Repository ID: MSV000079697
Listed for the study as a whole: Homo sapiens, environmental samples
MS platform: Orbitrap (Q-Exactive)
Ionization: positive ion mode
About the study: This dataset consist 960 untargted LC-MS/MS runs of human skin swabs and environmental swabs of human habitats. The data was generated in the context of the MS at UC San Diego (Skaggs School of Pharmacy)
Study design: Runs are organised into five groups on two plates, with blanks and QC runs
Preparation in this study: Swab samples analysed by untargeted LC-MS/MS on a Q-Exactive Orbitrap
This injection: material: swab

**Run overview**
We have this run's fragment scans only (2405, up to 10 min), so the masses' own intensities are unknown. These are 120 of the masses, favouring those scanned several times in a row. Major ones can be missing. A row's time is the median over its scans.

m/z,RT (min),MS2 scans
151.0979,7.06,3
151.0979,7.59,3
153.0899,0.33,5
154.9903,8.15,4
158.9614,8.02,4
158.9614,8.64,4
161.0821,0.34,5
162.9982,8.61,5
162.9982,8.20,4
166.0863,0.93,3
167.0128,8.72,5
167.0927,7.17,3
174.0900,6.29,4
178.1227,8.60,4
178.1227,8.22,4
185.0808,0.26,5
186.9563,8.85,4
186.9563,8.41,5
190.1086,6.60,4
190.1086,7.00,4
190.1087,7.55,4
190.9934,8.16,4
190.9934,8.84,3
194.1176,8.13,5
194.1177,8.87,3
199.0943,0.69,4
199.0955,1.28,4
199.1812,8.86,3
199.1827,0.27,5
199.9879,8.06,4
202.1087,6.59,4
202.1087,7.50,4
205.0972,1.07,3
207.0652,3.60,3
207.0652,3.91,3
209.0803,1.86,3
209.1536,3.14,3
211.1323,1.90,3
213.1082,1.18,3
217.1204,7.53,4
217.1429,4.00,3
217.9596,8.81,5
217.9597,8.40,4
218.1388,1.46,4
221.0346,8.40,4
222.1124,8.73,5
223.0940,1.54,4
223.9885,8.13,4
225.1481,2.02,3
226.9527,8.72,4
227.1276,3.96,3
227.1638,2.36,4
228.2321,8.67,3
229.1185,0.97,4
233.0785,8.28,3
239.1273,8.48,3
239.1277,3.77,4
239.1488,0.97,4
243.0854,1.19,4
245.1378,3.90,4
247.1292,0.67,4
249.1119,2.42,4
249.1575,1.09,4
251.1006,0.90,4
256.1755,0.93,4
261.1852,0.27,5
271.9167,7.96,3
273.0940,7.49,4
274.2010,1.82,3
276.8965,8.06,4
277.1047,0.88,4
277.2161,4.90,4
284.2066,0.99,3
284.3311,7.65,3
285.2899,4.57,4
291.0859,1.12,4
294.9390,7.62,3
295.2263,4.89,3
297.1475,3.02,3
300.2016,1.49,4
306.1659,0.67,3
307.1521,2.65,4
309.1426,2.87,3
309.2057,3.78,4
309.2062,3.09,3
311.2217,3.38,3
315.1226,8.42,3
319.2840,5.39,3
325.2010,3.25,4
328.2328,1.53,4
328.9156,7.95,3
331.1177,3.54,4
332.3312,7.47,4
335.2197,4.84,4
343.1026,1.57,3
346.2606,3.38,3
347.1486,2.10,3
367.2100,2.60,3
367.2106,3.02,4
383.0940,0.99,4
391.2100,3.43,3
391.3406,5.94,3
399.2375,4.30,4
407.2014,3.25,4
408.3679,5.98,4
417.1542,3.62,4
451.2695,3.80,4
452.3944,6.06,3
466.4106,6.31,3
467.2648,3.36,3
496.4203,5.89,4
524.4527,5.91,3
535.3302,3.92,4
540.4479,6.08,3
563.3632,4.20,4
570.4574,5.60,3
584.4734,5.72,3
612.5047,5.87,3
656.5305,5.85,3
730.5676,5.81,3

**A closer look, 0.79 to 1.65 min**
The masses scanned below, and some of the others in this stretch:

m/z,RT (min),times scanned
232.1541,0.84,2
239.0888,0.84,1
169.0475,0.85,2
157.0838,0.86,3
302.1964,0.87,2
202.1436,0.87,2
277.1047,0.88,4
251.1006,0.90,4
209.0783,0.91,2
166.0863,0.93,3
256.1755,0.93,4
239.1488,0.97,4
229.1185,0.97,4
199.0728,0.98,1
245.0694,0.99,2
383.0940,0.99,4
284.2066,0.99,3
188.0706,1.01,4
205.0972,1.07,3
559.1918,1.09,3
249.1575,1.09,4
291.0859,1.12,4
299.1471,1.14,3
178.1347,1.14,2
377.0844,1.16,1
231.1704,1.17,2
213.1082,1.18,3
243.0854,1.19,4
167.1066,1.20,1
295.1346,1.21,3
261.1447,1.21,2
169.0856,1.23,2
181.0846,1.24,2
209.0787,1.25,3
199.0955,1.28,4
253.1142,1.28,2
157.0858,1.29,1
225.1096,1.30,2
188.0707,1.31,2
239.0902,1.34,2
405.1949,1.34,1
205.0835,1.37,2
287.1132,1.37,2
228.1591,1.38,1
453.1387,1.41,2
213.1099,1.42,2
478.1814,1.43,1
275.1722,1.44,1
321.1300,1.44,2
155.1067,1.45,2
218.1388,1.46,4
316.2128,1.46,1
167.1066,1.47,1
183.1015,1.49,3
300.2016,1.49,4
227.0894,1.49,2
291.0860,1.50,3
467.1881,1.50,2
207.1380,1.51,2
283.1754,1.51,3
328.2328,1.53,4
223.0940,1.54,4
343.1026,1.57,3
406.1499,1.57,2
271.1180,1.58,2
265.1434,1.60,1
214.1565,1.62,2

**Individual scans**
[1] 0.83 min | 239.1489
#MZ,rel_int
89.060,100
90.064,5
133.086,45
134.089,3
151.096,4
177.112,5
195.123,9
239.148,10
Assigned product ions: 195.123 C8H19O5+, 177.112 C8H17O4+, 151.096 C6H15O4+, 133.086 C6H13O3+, 89.060 C4H9O2+. Composition C10H23O6+; not identified further. (p = 1.00) Likely class: Organooxygen compounds. May be an in-source fragment.

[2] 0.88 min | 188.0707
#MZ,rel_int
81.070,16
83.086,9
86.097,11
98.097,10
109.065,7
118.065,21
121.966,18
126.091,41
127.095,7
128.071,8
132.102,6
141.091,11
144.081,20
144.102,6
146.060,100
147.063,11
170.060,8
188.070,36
Fragments: 146.060 C9H8NO+, 118.065 C8H8N+. Composition C11H10NO2+; not identified further. (p = 1.00)

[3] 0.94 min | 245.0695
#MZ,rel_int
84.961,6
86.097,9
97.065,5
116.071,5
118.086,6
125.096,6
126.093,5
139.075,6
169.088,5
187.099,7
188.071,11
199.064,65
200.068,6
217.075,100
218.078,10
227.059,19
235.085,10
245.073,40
Reads as metal adduct ion. (p = 0.85)

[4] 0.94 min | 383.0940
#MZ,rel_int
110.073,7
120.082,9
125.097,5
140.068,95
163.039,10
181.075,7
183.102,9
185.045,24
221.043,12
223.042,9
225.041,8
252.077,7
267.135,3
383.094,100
Mass differences fit C6H10O5 to 221.043. Composition C15H20NaO10+; not identified further.

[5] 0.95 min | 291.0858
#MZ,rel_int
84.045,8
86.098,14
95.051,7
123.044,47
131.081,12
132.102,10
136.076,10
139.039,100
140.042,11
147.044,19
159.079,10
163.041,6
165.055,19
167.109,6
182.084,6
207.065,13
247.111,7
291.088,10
Low-mass fragments fit 139.039 C7H7O3+, 136.076 C8H10NO+, 132.102 C6H14NO2+, 131.081 C5H11N2O2+, 123.044 C7H7O2+.

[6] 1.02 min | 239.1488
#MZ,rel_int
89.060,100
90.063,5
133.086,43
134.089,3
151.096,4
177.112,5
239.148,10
Composition C10H23O6+; not identified further. (p = 1.00) Likely class: Organooxygen compounds. May be an in-source fragment.

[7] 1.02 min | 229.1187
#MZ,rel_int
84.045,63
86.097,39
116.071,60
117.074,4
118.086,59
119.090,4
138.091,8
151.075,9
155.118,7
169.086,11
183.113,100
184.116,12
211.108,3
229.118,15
Formula C10H16N2O4, ion [M+H]+. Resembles Pyroglutamylvaline (C(C)(C)C(NC(=O)C1CCC(=O)N1)C(=O)O) but not peak for peak; possibly an isomer. (Organic acids and derivatives > Carboxylic acids and derivatives)

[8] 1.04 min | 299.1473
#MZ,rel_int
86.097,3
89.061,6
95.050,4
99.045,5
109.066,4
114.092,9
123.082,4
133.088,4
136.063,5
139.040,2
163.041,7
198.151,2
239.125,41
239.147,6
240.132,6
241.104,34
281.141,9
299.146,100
Ion formula probably C13H24NaO6+. A better scan would help confirm this. (p = 0.74)

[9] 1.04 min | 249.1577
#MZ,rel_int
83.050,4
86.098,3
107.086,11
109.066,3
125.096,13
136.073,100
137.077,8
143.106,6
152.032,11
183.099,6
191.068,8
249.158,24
Composition C12H22N2NaO2+; not identified further. (p = 0.99)

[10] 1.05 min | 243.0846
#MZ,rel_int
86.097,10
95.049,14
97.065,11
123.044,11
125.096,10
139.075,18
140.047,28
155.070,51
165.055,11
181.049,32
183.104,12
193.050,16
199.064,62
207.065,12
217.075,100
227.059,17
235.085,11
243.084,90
Mass differences fit 2 H2O to 207.065. Ion formula probably C9H16NaO6+. Another ion of the same compound would help confirm this.

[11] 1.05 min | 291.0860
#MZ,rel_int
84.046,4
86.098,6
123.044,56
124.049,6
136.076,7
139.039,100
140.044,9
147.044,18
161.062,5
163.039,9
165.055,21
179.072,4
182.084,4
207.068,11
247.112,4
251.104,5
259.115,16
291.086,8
Tentatively epicatechin, Oc1cc(O)c2c(c1)OC(c1ccc(O)c(O)c1)C(O)C2 (C15H14O6, [M+H]+). A better scan would help confirm this. (p = 0.57).
Chance of each structure for C15H14O6 [M+H]+:
epicatechin, Oc1cc(O)c2c(c1)OC(c1ccc(O)c(O)c1)C(O)C2 0.57
Oc1cc(O)c(CC2OC2c2ccc(O)c(O)c2)c(O)c1 0.03
2-(2,3-dihydroxyphenyl)-3,4-dihydro-2H-chromene-3,5,7-triol, Oc1cc(O)c2c(c1)OC(c1cccc(O)c1O)C(O)C2 0.03
not listed 0.37

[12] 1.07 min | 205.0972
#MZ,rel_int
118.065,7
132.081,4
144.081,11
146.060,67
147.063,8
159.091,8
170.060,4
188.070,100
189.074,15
The precursor loses H3N (ammonia) to 188.070, CH2O2 (formic acid (or H2O + CO)) to 159.091. Marker ions: 159.091 tryptophan immonium. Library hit: Tryptophan; C11H12N2O2; [M+H]+; NC(Cc1c[nH]c2ccccc12)C(=O)O. Alternative with the same formula: O=C(O)CNCc1c[nH]c2ccccc12. (Organoheterocyclic compounds / Indoles and derivatives)

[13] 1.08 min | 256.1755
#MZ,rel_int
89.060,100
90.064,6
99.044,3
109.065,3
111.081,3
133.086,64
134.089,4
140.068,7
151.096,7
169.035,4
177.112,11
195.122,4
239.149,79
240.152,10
Mass differences fit NH3 to 239.149. Likely pentaethylene glycol, OCCOCCOCCOCCOCCO (C10H22O6, [M+NH4]+). (p = 0.89). Likely class: Organooxygen compounds.
Chance of each structure for C10H22O6 [M+NH4]+:
pentaethylene glycol, OCCOCCOCCOCCOCCO 0.89
not listed 0.11

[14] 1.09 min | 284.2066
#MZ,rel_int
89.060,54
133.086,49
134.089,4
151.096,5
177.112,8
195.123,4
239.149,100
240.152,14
Mass differences fit C2H7N to 239.149. Tentatively 3,6,9,12,15-Pentaoxaheptadecan-1-ol, CCOCCOCCOCCOCCOCCO (C12H26O6, [M+NH4]+). (p = 0.55). Likely class: Organooxygen compounds.
Chance of each structure for C12H26O6 [M+NH4]+:
3,6,9,12,15-Pentaoxaheptadecan-1-ol, CCOCCOCCOCCOCCOCCO 0.55
not listed 0.45

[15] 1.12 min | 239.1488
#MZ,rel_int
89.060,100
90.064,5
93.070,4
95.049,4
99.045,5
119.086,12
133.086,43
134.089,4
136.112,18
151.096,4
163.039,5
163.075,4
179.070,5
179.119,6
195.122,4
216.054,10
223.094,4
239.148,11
Comes out with scan 13, and together they fit one molecule, C10H22O6, as [M+NH4]+ there and [M+H]+ here. That would make the ion C10H23O6+.

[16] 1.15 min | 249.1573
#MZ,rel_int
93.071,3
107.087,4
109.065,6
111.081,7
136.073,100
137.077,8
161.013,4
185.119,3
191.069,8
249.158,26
Composition C12H22N2NaO2+; not identified further. (p = 0.99)

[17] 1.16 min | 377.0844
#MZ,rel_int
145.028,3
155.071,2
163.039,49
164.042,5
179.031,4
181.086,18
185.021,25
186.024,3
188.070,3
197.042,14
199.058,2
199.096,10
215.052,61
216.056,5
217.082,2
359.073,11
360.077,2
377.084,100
C16H18O9, [M+Na]+: Chlorogenic Acid or an isomer (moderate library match). O=C(C=Cc1ccc(O)c(O)c1)OC1CC(O)(C(=O)O)CC(O)C1O Alternative with the same formula: Cryptochlorogenic acid (O=C(C=Cc1ccc(O)c(O)c1)OC1C(O)CC(O)(C(=O)O)CC1O). (Organic oxygen compounds / Organooxygen compounds)

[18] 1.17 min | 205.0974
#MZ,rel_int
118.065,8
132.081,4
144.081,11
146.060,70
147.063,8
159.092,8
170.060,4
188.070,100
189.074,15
Level 2: Tryptophan | C11H12N2O2 | [M+H]+ | NC(Cc1c[nH]c2ccccc12)C(=O)O Ambiguous: O=C(O)CNCc1c[nH]c2ccccc12 fits too. Belongs to Indoles and derivatives.

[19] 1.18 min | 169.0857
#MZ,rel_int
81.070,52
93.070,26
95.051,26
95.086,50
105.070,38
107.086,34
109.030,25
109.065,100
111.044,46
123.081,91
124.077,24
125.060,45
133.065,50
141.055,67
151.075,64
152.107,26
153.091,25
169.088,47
Composition C9H13O3+; not identified further. (p = 1.00)

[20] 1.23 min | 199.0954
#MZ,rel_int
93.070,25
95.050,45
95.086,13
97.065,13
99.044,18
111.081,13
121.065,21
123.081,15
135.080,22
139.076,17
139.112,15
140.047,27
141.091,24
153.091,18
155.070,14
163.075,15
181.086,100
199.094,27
Composition C10H15O4+; not identified further. (p = 1.00)

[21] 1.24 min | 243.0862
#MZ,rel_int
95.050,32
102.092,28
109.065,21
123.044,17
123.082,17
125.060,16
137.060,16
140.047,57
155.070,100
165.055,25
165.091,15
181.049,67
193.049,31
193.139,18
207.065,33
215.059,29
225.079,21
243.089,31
Formula C11H14O6 ([M+H]+), rings plus double bonds: 5. No structure assigned.

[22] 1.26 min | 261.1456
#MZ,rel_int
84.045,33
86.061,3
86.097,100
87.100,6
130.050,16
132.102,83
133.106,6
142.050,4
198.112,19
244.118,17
Neutral formula C11H20N2O5 ([M+H]+); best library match gamma-Glutamylleucine, SMILES CC(C)CC(NC(=O)CCC(N)C(=O)O)C(=O)O. Regioisomers cannot be ruled out by MS2. (Organic acids and derivatives > Carboxylic acids and derivatives)

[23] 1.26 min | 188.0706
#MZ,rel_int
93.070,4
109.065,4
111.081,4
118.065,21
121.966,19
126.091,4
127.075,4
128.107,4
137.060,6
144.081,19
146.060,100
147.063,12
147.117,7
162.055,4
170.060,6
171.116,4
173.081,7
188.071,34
Peaks explained: 146.060 C9H8NO+, 118.065 C8H8N+. Composition C11H10NO2+; not identified further. (p = 1.00)

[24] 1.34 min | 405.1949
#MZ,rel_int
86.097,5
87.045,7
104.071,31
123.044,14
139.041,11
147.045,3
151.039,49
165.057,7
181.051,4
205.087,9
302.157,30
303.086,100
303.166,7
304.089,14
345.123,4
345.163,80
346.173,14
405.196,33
Low-mass fragments fit 123.044 C7H7O2+, 104.071 C4H10NO2+.

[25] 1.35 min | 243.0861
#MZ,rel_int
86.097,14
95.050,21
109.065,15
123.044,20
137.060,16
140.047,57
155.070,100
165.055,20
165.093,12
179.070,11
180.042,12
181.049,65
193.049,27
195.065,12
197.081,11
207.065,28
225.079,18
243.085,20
Level 4: C11H14O6 | [M+H]+.

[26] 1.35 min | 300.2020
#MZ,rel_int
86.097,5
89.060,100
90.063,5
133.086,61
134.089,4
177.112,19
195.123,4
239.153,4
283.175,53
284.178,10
Peaks explained: 283.175 C12H27O7+, 133.086 C6H13O3+, 89.060 C4H9O2+. C12H26O7, seen as [M+NH4]+; assigned to Hexaethylene glycol, OCCOCCOCCOCCOCCOCCO. (p = 0.93). Likely class: Organooxygen compounds.
Chance of each structure for C12H26O7 [M+NH4]+:
Hexaethylene glycol, OCCOCCOCCOCCOCCOCCO 0.93
not listed 0.07

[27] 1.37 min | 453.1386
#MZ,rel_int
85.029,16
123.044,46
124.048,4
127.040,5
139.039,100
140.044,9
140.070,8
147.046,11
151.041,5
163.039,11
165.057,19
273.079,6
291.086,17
C21H25O11+; most likely C21H24O11 as [M+H]+. No structure assigned. (p = 0.99). Likely class: Flavonoids.
Chance of each structure for C21H24O11 [M+H]+:
Catechin 7-O-glucopyranoside, OCC1OC(Oc2cc(O)c3c(c2)OC(c2ccc(O)c(O)c2)C(O)C3)C(O)C(O)C1O 0.50
Catechin-5-O-glucoside, OCC1OC(Oc2cc(O)cc3c2CC(O)C(c2ccc(O)c(O)c2)O3)C(O)C(O)C1O 0.17
Catechin 4'-O-glucopyranoside, OCC1OC(Oc2ccc(C3Oc4cc(O)cc(O)c4CC3O)cc2O)C(O)C(O)C1O 0.07
Catechin 3'-glucoside, OCC1OC(Oc2cc(C3Oc4cc(O)cc(O)c4CC3O)ccc2O)C(O)C(O)C1O 0.05
not listed 0.21

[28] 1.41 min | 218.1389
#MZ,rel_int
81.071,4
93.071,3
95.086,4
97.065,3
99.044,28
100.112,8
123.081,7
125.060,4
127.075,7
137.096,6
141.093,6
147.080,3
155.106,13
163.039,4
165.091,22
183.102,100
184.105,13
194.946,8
Assigned ions: 183.102 C10H15O3+, 165.091 C10H13O2+, 99.044 C5H7O2+. C10H20NO4+; most likely C10H16O4 as [M+NH4]+. No structure assigned. (p = 0.99).
Chance of each structure for C10H16O4 [M+NH4]+:
6,9-dioxo-decanoic acid, CC(=O)CCC(=O)CCCCC(=O)O 0.18
not listed 0.82

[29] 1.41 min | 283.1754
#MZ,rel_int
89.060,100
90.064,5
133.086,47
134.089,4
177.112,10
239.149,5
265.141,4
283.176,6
Elutes with scan 26, and the two masses fit one molecule, C12H26O7, as [M+NH4]+ there and [M+H]+ here. Hexaethylene glycol, C12H26O7, [M+H]+, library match (level 2). SMILES OCCOCCOCCOCCOCCOCCO. (Organic oxygen compounds / Organooxygen compounds)

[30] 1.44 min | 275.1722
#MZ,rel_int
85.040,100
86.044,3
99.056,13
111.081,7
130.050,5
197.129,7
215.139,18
Low-mass fragments fit 130.050 C5H8NO3+, 111.081 C7H11O+, 99.056 C4H7N2O+, 85.040 C3H5N2O+.

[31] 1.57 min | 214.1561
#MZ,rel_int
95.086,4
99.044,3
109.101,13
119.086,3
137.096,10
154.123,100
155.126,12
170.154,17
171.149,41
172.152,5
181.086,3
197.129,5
Fragment formulas: 197.129 C10H17N2O2+, 171.149 C9H19N2O+, 154.123 C9H16NO+, 137.096 C9H13O+, 109.101 C8H13+, 95.086 C7H11+. C10H20N3O2+; most likely C10H19N3O2 as [M+H]+. No structure assigned. (p = 0.87)

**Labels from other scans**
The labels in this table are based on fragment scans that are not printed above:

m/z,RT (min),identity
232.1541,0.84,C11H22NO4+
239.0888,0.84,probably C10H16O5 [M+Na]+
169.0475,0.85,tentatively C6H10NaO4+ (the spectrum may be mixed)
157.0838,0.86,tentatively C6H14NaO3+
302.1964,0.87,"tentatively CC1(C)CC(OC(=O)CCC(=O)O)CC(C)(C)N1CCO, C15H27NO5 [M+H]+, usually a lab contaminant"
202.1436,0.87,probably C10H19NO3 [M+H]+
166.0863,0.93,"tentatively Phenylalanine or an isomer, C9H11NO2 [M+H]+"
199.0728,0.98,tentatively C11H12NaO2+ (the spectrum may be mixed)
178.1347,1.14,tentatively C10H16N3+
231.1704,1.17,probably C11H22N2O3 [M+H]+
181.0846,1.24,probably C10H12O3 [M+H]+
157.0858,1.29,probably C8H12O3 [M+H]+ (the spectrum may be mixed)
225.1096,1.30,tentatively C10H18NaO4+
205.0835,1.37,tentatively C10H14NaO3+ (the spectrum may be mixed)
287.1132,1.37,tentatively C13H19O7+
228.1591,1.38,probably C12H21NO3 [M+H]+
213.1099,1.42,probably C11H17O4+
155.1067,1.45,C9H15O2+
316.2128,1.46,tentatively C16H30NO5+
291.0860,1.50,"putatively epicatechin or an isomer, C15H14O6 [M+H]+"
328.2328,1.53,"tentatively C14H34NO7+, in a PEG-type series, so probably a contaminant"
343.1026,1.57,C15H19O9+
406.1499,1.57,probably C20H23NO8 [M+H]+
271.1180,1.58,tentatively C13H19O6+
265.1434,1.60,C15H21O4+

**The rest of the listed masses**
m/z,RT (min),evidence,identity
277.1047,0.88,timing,"probably [M+K]+ of the molecule that gives 256.1755 (likely pentaethylene glycol), usually a lab contaminant"
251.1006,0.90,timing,probably [M+Na]+ of the molecule that gives 229.1185 (tentatively Pyroglutamylvaline or an isomer)
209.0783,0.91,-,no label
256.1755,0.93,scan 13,"likely pentaethylene glycol, C10H22O6 [M+NH4]+, usually a lab contaminant"
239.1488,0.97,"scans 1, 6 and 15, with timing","probably [M+H]+ of the molecule that gives 256.1755 (likely pentaethylene glycol), usually a lab contaminant"
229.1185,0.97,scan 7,"tentatively Pyroglutamylvaline or an isomer, C10H16N2O4 [M+H]+"
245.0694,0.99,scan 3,probably a metal adduct ion
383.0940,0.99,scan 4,probably C15H20NaO10+
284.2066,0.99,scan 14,"tentatively 3,6,9,12,15-Pentaoxaheptadecan-1-ol, C12H26O6 [M+NH4]+, usually a lab contaminant"
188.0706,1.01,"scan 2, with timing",probably [M+H-NH3]+ of the molecule that gives 205.0972 (putatively Tryptophan or an isomer)
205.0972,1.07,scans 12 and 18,"putatively Tryptophan or an isomer, C11H12N2O2 [M+H]+"
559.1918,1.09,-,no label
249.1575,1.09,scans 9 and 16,C12H22N2NaO2+
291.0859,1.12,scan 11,"tentatively epicatechin, C15H14O6 [M+H]+"
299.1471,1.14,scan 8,tentatively C13H24NaO6+
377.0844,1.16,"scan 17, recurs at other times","tentatively Chlorogenic Acid or an isomer, C16H18O9 [M+Na]+ (perhaps background, or a peak's tail)"
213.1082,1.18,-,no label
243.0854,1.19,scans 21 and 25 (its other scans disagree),probably C11H14O6 [M+H]+
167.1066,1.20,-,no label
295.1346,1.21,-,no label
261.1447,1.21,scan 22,"putatively gamma-Glutamylleucine or an isomer, C11H20N2O5 [M+H]+"
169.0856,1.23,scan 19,C9H13O3+
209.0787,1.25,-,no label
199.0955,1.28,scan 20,C10H15O4+
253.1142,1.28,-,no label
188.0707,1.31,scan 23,C11H10NO2+
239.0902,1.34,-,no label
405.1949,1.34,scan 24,no label
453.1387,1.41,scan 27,probably C21H24O11 [M+H]+
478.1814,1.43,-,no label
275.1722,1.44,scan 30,no label
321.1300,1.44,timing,"probably [M+K]+ of the molecule that gives 283.1754 (putatively Hexaethylene glycol), usually a lab contaminant"
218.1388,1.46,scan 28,probably C10H16O4 [M+NH4]+
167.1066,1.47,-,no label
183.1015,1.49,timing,probably [M+H-H2O]+ of the molecule that gives 218.1388 (C10H16O4)
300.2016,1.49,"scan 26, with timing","probably [M+NH4]+ of the molecule that gives 283.1754 (putatively Hexaethylene glycol), usually a lab contaminant"
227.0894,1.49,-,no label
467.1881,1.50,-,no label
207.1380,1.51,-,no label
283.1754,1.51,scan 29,"putatively Hexaethylene glycol, C12H26O7 [M+H]+, usually a lab contaminant"
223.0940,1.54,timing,probably [M+Na]+ of the molecule that gives 218.1388 (C10H16O4)
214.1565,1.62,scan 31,probably C10H19N3O2 [M+H]+

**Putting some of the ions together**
- At 0.93 min, 3 masses probably come from one molecule, likely pentaethylene glycol (C10H22O6), usually a lab contaminant: 256.1755 [M+NH4]+, 239.1488 [M+H]+ and 277.1047 [M+K]+.
- At 0.97 min, 2 masses probably come from one molecule, tentatively Pyroglutamylvaline or an isomer (C10H16N2O4): 229.1185 [M+H]+ and 251.1006 [M+Na]+.
- At 1.07 min, 2 masses probably come from one molecule, putatively Tryptophan or an isomer (C11H12N2O2): 205.0972 [M+H]+ and 188.0706 [M+H-NH3]+.
- At 1.46 min, 3 masses probably come from one molecule, C10H16O4: 218.1388 [M+NH4]+, 223.0940 [M+Na]+ and 183.1015 [M+H-H2O]+.
- At 1.51 min, 3 masses probably come from one molecule, putatively Hexaethylene glycol (C12H26O7), usually a lab contaminant: 283.1754 [M+H]+, 300.2016 [M+NH4]+ and 321.1300 [M+K]+.